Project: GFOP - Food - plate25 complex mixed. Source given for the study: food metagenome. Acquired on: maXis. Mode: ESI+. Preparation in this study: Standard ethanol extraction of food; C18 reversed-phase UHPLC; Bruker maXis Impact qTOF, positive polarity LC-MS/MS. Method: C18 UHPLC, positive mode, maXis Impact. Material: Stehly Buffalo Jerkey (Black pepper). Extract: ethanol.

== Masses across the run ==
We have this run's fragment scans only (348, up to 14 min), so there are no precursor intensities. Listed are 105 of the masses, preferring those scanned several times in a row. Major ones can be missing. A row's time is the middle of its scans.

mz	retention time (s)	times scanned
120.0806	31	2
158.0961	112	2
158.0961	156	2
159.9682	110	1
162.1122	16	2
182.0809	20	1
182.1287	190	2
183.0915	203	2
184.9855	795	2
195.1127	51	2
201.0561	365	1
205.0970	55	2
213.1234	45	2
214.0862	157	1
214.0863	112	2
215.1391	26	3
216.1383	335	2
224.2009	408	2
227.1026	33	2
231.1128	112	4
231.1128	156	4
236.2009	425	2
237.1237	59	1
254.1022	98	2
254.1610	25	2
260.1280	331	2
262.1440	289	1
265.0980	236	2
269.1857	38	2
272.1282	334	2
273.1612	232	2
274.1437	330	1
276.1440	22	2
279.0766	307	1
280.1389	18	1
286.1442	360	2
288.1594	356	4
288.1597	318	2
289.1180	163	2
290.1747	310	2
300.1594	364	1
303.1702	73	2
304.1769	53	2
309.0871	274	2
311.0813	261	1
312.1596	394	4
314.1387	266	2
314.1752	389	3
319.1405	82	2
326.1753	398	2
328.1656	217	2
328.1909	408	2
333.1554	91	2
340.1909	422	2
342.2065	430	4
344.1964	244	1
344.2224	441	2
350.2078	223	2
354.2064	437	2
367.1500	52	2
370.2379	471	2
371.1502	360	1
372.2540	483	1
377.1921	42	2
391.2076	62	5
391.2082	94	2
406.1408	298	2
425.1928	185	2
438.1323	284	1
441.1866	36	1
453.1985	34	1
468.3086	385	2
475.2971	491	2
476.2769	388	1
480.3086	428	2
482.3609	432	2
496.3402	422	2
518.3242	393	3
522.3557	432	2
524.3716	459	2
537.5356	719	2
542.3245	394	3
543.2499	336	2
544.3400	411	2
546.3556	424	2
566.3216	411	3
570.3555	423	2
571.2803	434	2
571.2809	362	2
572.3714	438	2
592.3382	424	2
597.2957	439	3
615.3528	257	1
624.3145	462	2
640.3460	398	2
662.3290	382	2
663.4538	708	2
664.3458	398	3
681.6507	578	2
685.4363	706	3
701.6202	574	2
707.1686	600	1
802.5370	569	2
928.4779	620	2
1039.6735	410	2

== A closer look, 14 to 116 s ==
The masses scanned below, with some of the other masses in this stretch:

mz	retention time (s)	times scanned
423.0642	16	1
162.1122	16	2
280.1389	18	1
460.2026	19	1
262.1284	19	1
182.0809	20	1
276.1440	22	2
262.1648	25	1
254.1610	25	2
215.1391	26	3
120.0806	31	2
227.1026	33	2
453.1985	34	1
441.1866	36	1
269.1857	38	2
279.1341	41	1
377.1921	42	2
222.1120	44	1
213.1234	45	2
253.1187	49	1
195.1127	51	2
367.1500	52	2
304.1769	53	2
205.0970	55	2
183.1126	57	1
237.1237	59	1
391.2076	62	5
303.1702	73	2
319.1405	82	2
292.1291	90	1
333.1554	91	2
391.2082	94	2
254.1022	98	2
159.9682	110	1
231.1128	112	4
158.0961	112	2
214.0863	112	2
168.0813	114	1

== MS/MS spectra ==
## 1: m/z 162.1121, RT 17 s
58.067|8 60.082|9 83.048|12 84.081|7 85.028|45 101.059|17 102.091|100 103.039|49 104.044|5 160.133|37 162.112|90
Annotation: Composition C7H16NO3+; not identified further. Confidence 1.00.
Peak formulas, by exact mass: 60.082: C3H10N+; 84.081: C5H10N+ (C2H6O3 lost); 85.028: C4H5O2+; 101.059: C5H9O2+ (C2H7NO lost); 102.091: C5H12NO+ (C2H4O2 lost); 103.039: C4H7O3+ (C3H9N lost); 162.112: C7H16NO3+ (precursor)

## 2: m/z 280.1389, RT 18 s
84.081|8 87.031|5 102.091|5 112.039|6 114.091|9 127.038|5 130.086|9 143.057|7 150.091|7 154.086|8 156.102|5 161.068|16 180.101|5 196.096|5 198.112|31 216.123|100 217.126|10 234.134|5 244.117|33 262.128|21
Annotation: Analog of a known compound (CC(C)(C)C(N)C(=O)OCC(=O)C(O)C(O)C(O)CO); mass difference -14.0157, -CH2. Ion C11H22NO7+, neutral C11H21NO7. The link is tentative.
Peak formulas, by exact mass: 84.081: C5H10N+; 102.091: C5H12NO+; 114.091: C6H12NO+; 130.086: C6H12NO2+; 150.091: C9H12NO+; 154.086: C8H12NO2+; 156.102: C8H14NO2+; 196.096: C10H14NO3+; 198.112: C10H16NO3+; 216.123: C10H18NO4+ (CH2O2 + H2O lost); 234.134: C10H20NO5+ (CH2O2 lost); 244.117: C11H18NO5+ (2 H2O lost); 262.128: C11H20NO6+ (H2O lost)

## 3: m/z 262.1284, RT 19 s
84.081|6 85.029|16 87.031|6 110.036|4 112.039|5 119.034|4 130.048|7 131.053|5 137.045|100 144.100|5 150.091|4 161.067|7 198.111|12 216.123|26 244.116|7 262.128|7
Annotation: Composition C11H20NO6+; not identified further. This ion alone may not settle the call. Confidence 0.96.
Peak formulas, by exact mass: 84.081: C5H10N+; 85.029: C4H5O2+; 112.039: C5H6NO2+; 119.034: C4H7O4+; 137.045: C4H9O5+; 150.091: C9H12NO+; 198.111: C10H16NO3+ (CH2O2 + H2O lost); 216.123: C10H18NO4+ (CH2O2 lost)

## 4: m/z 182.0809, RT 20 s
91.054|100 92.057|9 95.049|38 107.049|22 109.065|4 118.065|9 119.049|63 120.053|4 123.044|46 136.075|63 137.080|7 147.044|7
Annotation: [M+H]+, C9H11NO3, c1cc(O)ccc1CC(N)C(=O)O, Tyrosine [level 2].
Peak formulas, by exact mass: 91.054: C7H7+ benzyl/tropylium; 95.049: C6H7O+ (*c1ccc(O)cc1); 107.049: C7H7O+ hydroxybenzyl; 109.065: C7H9O+ (*Cc1ccc(O)cc1); 118.065: C8H8N+ (CH2O2 + H2O lost); 119.049: C8H7O+ (CH5NO2 lost); 123.044: C7H7O2+ (C2H5NO lost); 136.075: C8H10NO+ tyrosine immonium; 147.044: C9H7O2+ (H2O + NH3 lost)

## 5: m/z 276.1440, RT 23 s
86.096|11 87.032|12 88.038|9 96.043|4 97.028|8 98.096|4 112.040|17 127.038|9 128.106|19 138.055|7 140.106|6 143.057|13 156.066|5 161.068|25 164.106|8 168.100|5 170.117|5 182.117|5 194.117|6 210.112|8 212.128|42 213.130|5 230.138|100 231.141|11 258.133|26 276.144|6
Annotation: Composition C12H22NO6+; not identified further. Confidence 1.00.
Peak formulas, by exact mass: 86.096: C5H12N+; 88.038: C3H6NO2+; 96.043: C5H6NO+; 97.028: C5H5O2+; 98.096: C6H12N+; 112.040: C5H6NO2+; 127.038: C6H7O3+; 128.106: C7H14NO+; 138.055: C7H8NO2+; 140.106: C8H14NO+; 156.066: C7H10NO3+; 164.106: C10H14NO+; 170.117: C9H16NO2+; 182.117: C10H16NO2+ (C2H6O4 lost); 194.117: C11H16NO2+; 210.112: C11H16NO3+; 212.128: C11H18NO3+ (CH2O2 + H2O lost); 230.138: C11H20NO4+ (CH2O2 lost); 258.133: C12H20NO5+ (H2O lost); 276.144: C12H22NO6+ (precursor)

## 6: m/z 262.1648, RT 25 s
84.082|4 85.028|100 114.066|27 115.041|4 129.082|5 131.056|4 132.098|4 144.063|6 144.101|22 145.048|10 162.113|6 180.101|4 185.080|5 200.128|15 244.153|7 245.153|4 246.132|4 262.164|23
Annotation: Level 3: CAR 5:0;O | C12H23NO5 | [M+H]+.
Peak formulas, by exact mass: 84.082: C5H10N+; 85.028: C4H5O2+; 162.113: C7H16NO3+; 180.101: C10H14NO2+; 185.080: C9H13O4+; 200.128: C10H18NO3+ (C2H6O2 lost); 244.153: C12H22NO4+ (H2O lost); 262.164: C12H24NO5+ (precursor)

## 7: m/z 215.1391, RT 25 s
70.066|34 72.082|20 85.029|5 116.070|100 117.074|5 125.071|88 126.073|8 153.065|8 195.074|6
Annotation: Likely formula C10H18N2O3 ([M+H]+, ion C10H19N2O3+). Confidence 0.99.
Peak formulas, by exact mass: 70.066: C4H8N+; 85.029: C4H5O2+; 116.070: C5H10NO2+ (C5H9NO lost); 125.071: C6H9N2O+ (C4H10O2 lost); 153.065: C7H9N2O2+

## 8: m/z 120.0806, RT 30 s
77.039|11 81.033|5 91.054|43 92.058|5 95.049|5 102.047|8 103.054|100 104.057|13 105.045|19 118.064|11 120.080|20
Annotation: Composition C8H10N+; not identified further. Confidence 1.00.
Peak formulas, by exact mass: 77.039: C6H5+ (C2H5N lost); 91.054: C7H7+ (CH3N lost); 103.054: C8H7+ (NH3 lost); 120.080: C8H10N+ (precursor)

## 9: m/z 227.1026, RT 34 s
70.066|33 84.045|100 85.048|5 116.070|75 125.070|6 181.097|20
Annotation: C10H14N2O4, seen as [M+H]+. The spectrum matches PyroGlu-Pro, O=C1CCC(C(=O)N2CCCC2C(=O)O)N1 (MSI level 2). No standard was run, so an isomer is possible.
Peak formulas, by exact mass: 70.066: C4H8N+ pyrrolinium (proline/pyrrolidine immonium); 84.045: C4H6NO+ (*C1CCC(=O)N1); 116.070: C5H10NO2+; 125.070: C6H9N2O+; 181.097: C9H13N2O2+ (CH2O2 lost)

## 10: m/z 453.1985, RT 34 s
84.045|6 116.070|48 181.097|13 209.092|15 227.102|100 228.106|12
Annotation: Appears at about the same time as scan 9, and together they fit one molecule, C10H14N2O4, as [M+H]+ there and [2M+H]+ here. The ion is then C20H29N4O8+.
Peak formulas, by exact mass: 84.045: C4H6NO+; 116.070: C5H10NO2+; 181.097: C9H13N2O2+; 209.092: C10H13N2O3+; 227.102: C10H15N2O4+

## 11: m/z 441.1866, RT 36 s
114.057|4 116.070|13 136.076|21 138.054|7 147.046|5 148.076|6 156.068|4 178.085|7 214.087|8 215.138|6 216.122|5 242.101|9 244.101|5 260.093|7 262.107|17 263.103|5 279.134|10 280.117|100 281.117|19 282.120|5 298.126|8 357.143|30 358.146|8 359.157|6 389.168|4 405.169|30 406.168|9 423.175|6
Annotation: Likely formula C20H28N2O9 ([M+H]+, ion C20H29N2O9+). Confidence 0.95.
Chance of each structure for C20H28N2O9 [M+H]+: O=C(CNC(Cc1ccc(O)cc1)C(=O)N1CCCC1C(=O)O)C(O)C(O)C(O)CO (in silico), p=0.07; O=C(O)C1CCCN1C(=O)C(Cc1ccc(O)cc1)NCC1(O)OC(CO)C(O)C1O (in silico), p=0.06; something else, p=0.87
Peak formulas, by exact mass: 116.070: C5H10NO2+; 136.076: C8H10NO+; 138.054: C7H8NO2+; 148.076: C9H10NO+; 214.087: C13H12NO2+; 215.138: C10H19N2O3+; 242.101: C11H16NO5+; 262.107: C14H16NO4+; 279.134: C14H19N2O4+; 280.117: C14H18NO5+; 281.117: C18H17O3+; 357.143: C19H21N2O5+; 423.175: C20H27N2O8+ (H2O lost)

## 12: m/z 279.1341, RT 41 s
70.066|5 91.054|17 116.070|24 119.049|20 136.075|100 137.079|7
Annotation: [M+H]+, C14H18N2O4, NC(Cc1ccc(O)cc1)C(=O)N1CCCC1C(=O)O, tyrosyl-proline [level 2] Stereochemistry is not determined.
Peak formulas, by exact mass: 70.066: C4H8N+ pyrrolinium (proline/pyrrolidine immonium); 91.054: C7H7+ benzyl/tropylium; 116.070: C5H10NO2+ (*N1CCCC1C(=O)O); 119.049: C8H7O+; 136.075: C8H10NO+ tyrosine immonium

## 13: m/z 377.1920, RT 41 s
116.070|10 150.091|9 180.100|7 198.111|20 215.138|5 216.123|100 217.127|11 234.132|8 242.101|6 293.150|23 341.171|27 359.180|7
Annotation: Likely formula C16H28N2O8 ([M+H]+, ion C16H29N2O8+). Confidence 0.99.
Chance of each structure for C16H28N2O8 [M+H]+: CC(C)C(NCC(=O)C(O)C(O)C(O)CO)C(=O)N1CCCC1C(=O)O (in silico), p=0.14; something else, p=0.86
Peak formulas, by exact mass: 116.070: C5H10NO2+; 150.091: C9H12NO+; 198.111: C10H16NO3+; 215.138: C10H19N2O3+; 216.123: C10H18NO4+; 242.101: C11H16NO5+; 293.150: C15H21N2O4+; 341.171: C16H25N2O6+ (2 H2O lost); 359.180: C16H27N2O7+ (H2O lost)

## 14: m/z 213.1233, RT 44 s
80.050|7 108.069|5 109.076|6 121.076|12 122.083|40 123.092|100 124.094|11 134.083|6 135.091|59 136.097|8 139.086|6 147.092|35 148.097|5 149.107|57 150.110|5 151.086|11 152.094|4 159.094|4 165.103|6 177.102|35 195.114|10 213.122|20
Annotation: Likely formula C10H16N2O3 ([M+H]+, ion C10H17N2O3+). Confidence 0.99.
Chance of each structure for C10H16N2O3 [M+H]+: 4-(5,6-dimethylpyrazin-2-yl)butane-1,2,3-triol, Cc1ncc(CC(O)C(O)CO)nc1C, p=0.13; Cc1cnc(C)c(CC(O)C(O)CO)n1 (in silico), p=0.06; Cc1cnc(CC(O)C(O)CO)c(C)n1 (in silico), p=0.03; something else, p=0.78
Peak formulas, by exact mass: 80.050: C5H6N+; 109.076: C6H9N2+; 121.076: C7H9N2+ (C3H8O3 lost); 122.083: C7H10N2+•; 123.092: C7H11N2+ (C3H6O3 lost); 135.091: C8H11N2+ (C2H6O3 lost); 139.086: C7H11N2O+ (C3H6O2 lost); 147.092: C9H11N2+; 149.107: C9H13N2+ (CH2O2 + H2O lost); 151.086: C8H11N2O+ (C2H6O2 lost); 165.103: C9H13N2O+ (CH4O2 lost); 177.102: C10H13N2O+ (2 H2O lost); 213.122: C10H17N2O3+ (precursor)

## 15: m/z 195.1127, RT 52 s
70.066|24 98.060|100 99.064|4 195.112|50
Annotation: Composition C10H15N2O2+; not identified further. Confidence 1.00.
Peak formulas, by exact mass: 70.066: C4H8N+; 98.060: C5H8NO+ (C5H7NO lost); 195.112: C10H15N2O2+ (precursor)

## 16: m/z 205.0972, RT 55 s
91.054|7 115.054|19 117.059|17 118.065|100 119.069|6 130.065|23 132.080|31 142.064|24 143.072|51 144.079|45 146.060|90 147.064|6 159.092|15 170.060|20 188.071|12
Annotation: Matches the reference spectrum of Tryptophan. Formula C11H12N2O2, ion [M+H]+, structure c1cccc2[nH]cc(CC(N)C(=O)O)c12. Stereochemistry is not determined.
Peak formulas, by exact mass: 91.054: C7H7+; 115.054: C9H7+ (C2H6N2O2 lost); 118.065: C8H8N+ (*c1c[nH]c2ccccc12); 130.065: C9H8N+ indolylmethyl (quinolinium); 132.080: C9H10N+ (*Cc1c[nH]c2ccccc12); 142.064: C10H8N+ (CH5NO2 lost); 143.072: C10H9N+•; 146.060: C9H8NO+ (C2H5NO lost); 159.092: C10H11N2+ tryptophan immonium; 170.060: C11H8NO+ (H2O + NH3 lost); 188.071: C11H10NO2+ (NH3 lost)

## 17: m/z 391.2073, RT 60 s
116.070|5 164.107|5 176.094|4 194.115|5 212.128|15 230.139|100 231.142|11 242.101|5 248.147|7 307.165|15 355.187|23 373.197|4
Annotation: Likely formula C17H30N2O8 ([M+H]+, ion C17H31N2O8+). Confidence 0.92. Class: Carboxylic acids and derivatives.
Chance of each structure for C17H30N2O8 [M+H]+: CC(C)CC(NCC(=O)C(O)C(O)C(O)CO)C(=O)N1CCCC1C(=O)O (in silico), p=0.17; CCC(C)C(NCC(=O)C(O)C(O)C(O)CO)C(=O)N1CCCC1C(=O)O (in silico), p=0.03; something else, p=0.80
Peak formulas, by exact mass: 116.070: C5H10NO2+; 164.107: C10H14NO+; 212.128: C11H18NO3+; 230.139: C11H20NO4+; 242.101: C11H16NO5+; 307.165: C16H23N2O4+; 355.187: C17H27N2O6+ (2 H2O lost); 373.197: C17H29N2O7+ (H2O lost)

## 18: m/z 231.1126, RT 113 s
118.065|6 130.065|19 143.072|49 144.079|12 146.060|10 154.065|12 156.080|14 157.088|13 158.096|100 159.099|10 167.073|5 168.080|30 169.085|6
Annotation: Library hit: Tetrahydroharman-3-carboxylic acid; C13H14N2O2; [M+H]+; CC1NC(C(=O)O)Cc2c1[nH]c1ccccc21.
Peak formulas, by exact mass: 118.065: C8H8N+; 130.065: C9H8N+ indolylmethyl (quinolinium); 143.072: C10H9N+•; 146.060: C9H8NO+ (C4H7NO lost); 154.065: C11H8N+ (C2H7NO2 lost); 156.080: C11H10N+ (C2H5NO2 lost); 157.088: C11H11N+•; 158.096: C11H12N+ (C2H3NO2 lost); 168.080: C12H10N+ (CH5NO2 lost)

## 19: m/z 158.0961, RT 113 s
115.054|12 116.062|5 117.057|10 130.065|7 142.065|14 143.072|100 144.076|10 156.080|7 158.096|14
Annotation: Composition C11H12N+; not identified further. Possibly formed in the source. Confidence 1.00.
Peak formulas, by exact mass: 115.054: C9H7+ (C2H5N lost); 117.057: C8H7N+•; 130.065: C9H8N+ (C2H4 lost); 142.065: C10H8N+ (CH4 lost); 143.072: C10H9N+•; 158.096: C11H12N+ (precursor)

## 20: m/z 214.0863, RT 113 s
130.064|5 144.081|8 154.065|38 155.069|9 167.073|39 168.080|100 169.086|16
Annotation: Elutes with scan 18, and the two masses fit one molecule, C13H14N2O2, as [M+H]+ there and [M+H-NH3]+ here. That would make the ion C13H12NO2+.
Chance of each structure for C13H11NO2 [M+H]+: 5-(1H-indol-3-yl)penta-2,4-dienoic acid, O=C(O)C=CC=Cc1c[nH]c2ccccc12, p=0.06; 2-(3H-pyrrolo[1,2-a]indol-3-yl)acetic acid, O=C(O)CC1C=Cn2c1cc1ccccc12, p=0.05; something else, p=0.89
Peak formulas, by exact mass: 144.081: C10H10N+ (C3H2O2 lost); 154.065: C11H8N+ (C2H4O2 lost); 167.073: C12H9N+•; 168.080: C12H10N+ (CH2O2 lost)

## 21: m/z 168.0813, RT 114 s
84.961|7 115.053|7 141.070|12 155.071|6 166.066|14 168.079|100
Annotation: Best ion formula, uncertain: C12H10N+.

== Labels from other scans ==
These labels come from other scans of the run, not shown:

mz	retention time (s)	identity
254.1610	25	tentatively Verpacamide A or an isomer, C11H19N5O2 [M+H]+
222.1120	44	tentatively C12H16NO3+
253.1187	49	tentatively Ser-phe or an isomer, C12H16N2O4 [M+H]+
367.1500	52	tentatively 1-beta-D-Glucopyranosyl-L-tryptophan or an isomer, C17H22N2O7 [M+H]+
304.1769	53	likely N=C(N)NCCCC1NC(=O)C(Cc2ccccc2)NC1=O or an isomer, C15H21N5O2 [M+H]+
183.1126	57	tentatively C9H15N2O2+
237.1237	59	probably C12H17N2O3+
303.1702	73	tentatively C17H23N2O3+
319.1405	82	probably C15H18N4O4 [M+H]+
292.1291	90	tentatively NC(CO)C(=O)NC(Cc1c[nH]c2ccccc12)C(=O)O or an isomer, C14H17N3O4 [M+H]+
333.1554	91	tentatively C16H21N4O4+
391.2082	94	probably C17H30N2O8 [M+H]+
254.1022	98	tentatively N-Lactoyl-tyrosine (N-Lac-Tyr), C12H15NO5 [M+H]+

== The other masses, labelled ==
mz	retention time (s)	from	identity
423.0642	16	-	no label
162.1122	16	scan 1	C7H16NO3+
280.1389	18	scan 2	C11H22NO7+
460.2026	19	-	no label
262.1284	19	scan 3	probably C11H20NO6+
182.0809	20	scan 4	putatively Tyrosine, C9H11NO3 [M+H]+
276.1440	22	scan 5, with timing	C12H22NO6+, though it may just be [M+Na]+ of the molecule that gives 254.1610 (tentatively Verpacamide A or an isomer)
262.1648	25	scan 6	CAR 5:0;O, C12H23NO5 [M+H]+
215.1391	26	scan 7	probably C10H18N2O3 [M+H]+
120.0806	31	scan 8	C8H10N+
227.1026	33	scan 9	putatively PyroGlu-Pro, C10H14N2O4 [M+H]+
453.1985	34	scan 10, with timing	probably [2M+H]+ of the molecule that gives 227.1026 (putatively PyroGlu-Pro)
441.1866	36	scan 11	probably C20H28N2O9 [M+H]+
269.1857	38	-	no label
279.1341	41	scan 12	putatively tyrosyl-proline, C14H18N2O4 [M+H]+
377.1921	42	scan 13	probably C16H28N2O8 [M+H]+
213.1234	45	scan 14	probably C10H16N2O3 [M+H]+
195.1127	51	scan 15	C10H15N2O2+
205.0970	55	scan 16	putatively Tryptophan, C11H12N2O2 [M+H]+
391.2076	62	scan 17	probably C17H30N2O8 [M+H]+
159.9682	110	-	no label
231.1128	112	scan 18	putatively Tetrahydroharman-3-carboxylic acid, C13H14N2O2 [M+H]+
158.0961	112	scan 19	C11H12N+
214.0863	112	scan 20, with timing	probably [M+H-NH3]+ of the molecule that gives 231.1128 (putatively Tetrahydroharman-3-carboxylic acid)
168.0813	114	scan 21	tentatively C12H10N+

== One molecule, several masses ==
- At 33 s, 2 masses probably come from one molecule, putatively PyroGlu-Pro (C10H14N2O4): 227.1026 [M+H]+ and 453.1985 [2M+H]+.
- At 112 s, 2 masses probably come from one molecule, putatively Tetrahydroharman-3-carboxylic acid (C13H14N2O2): 231.1128 [M+H]+ and 214.0863 [M+H-NH3]+.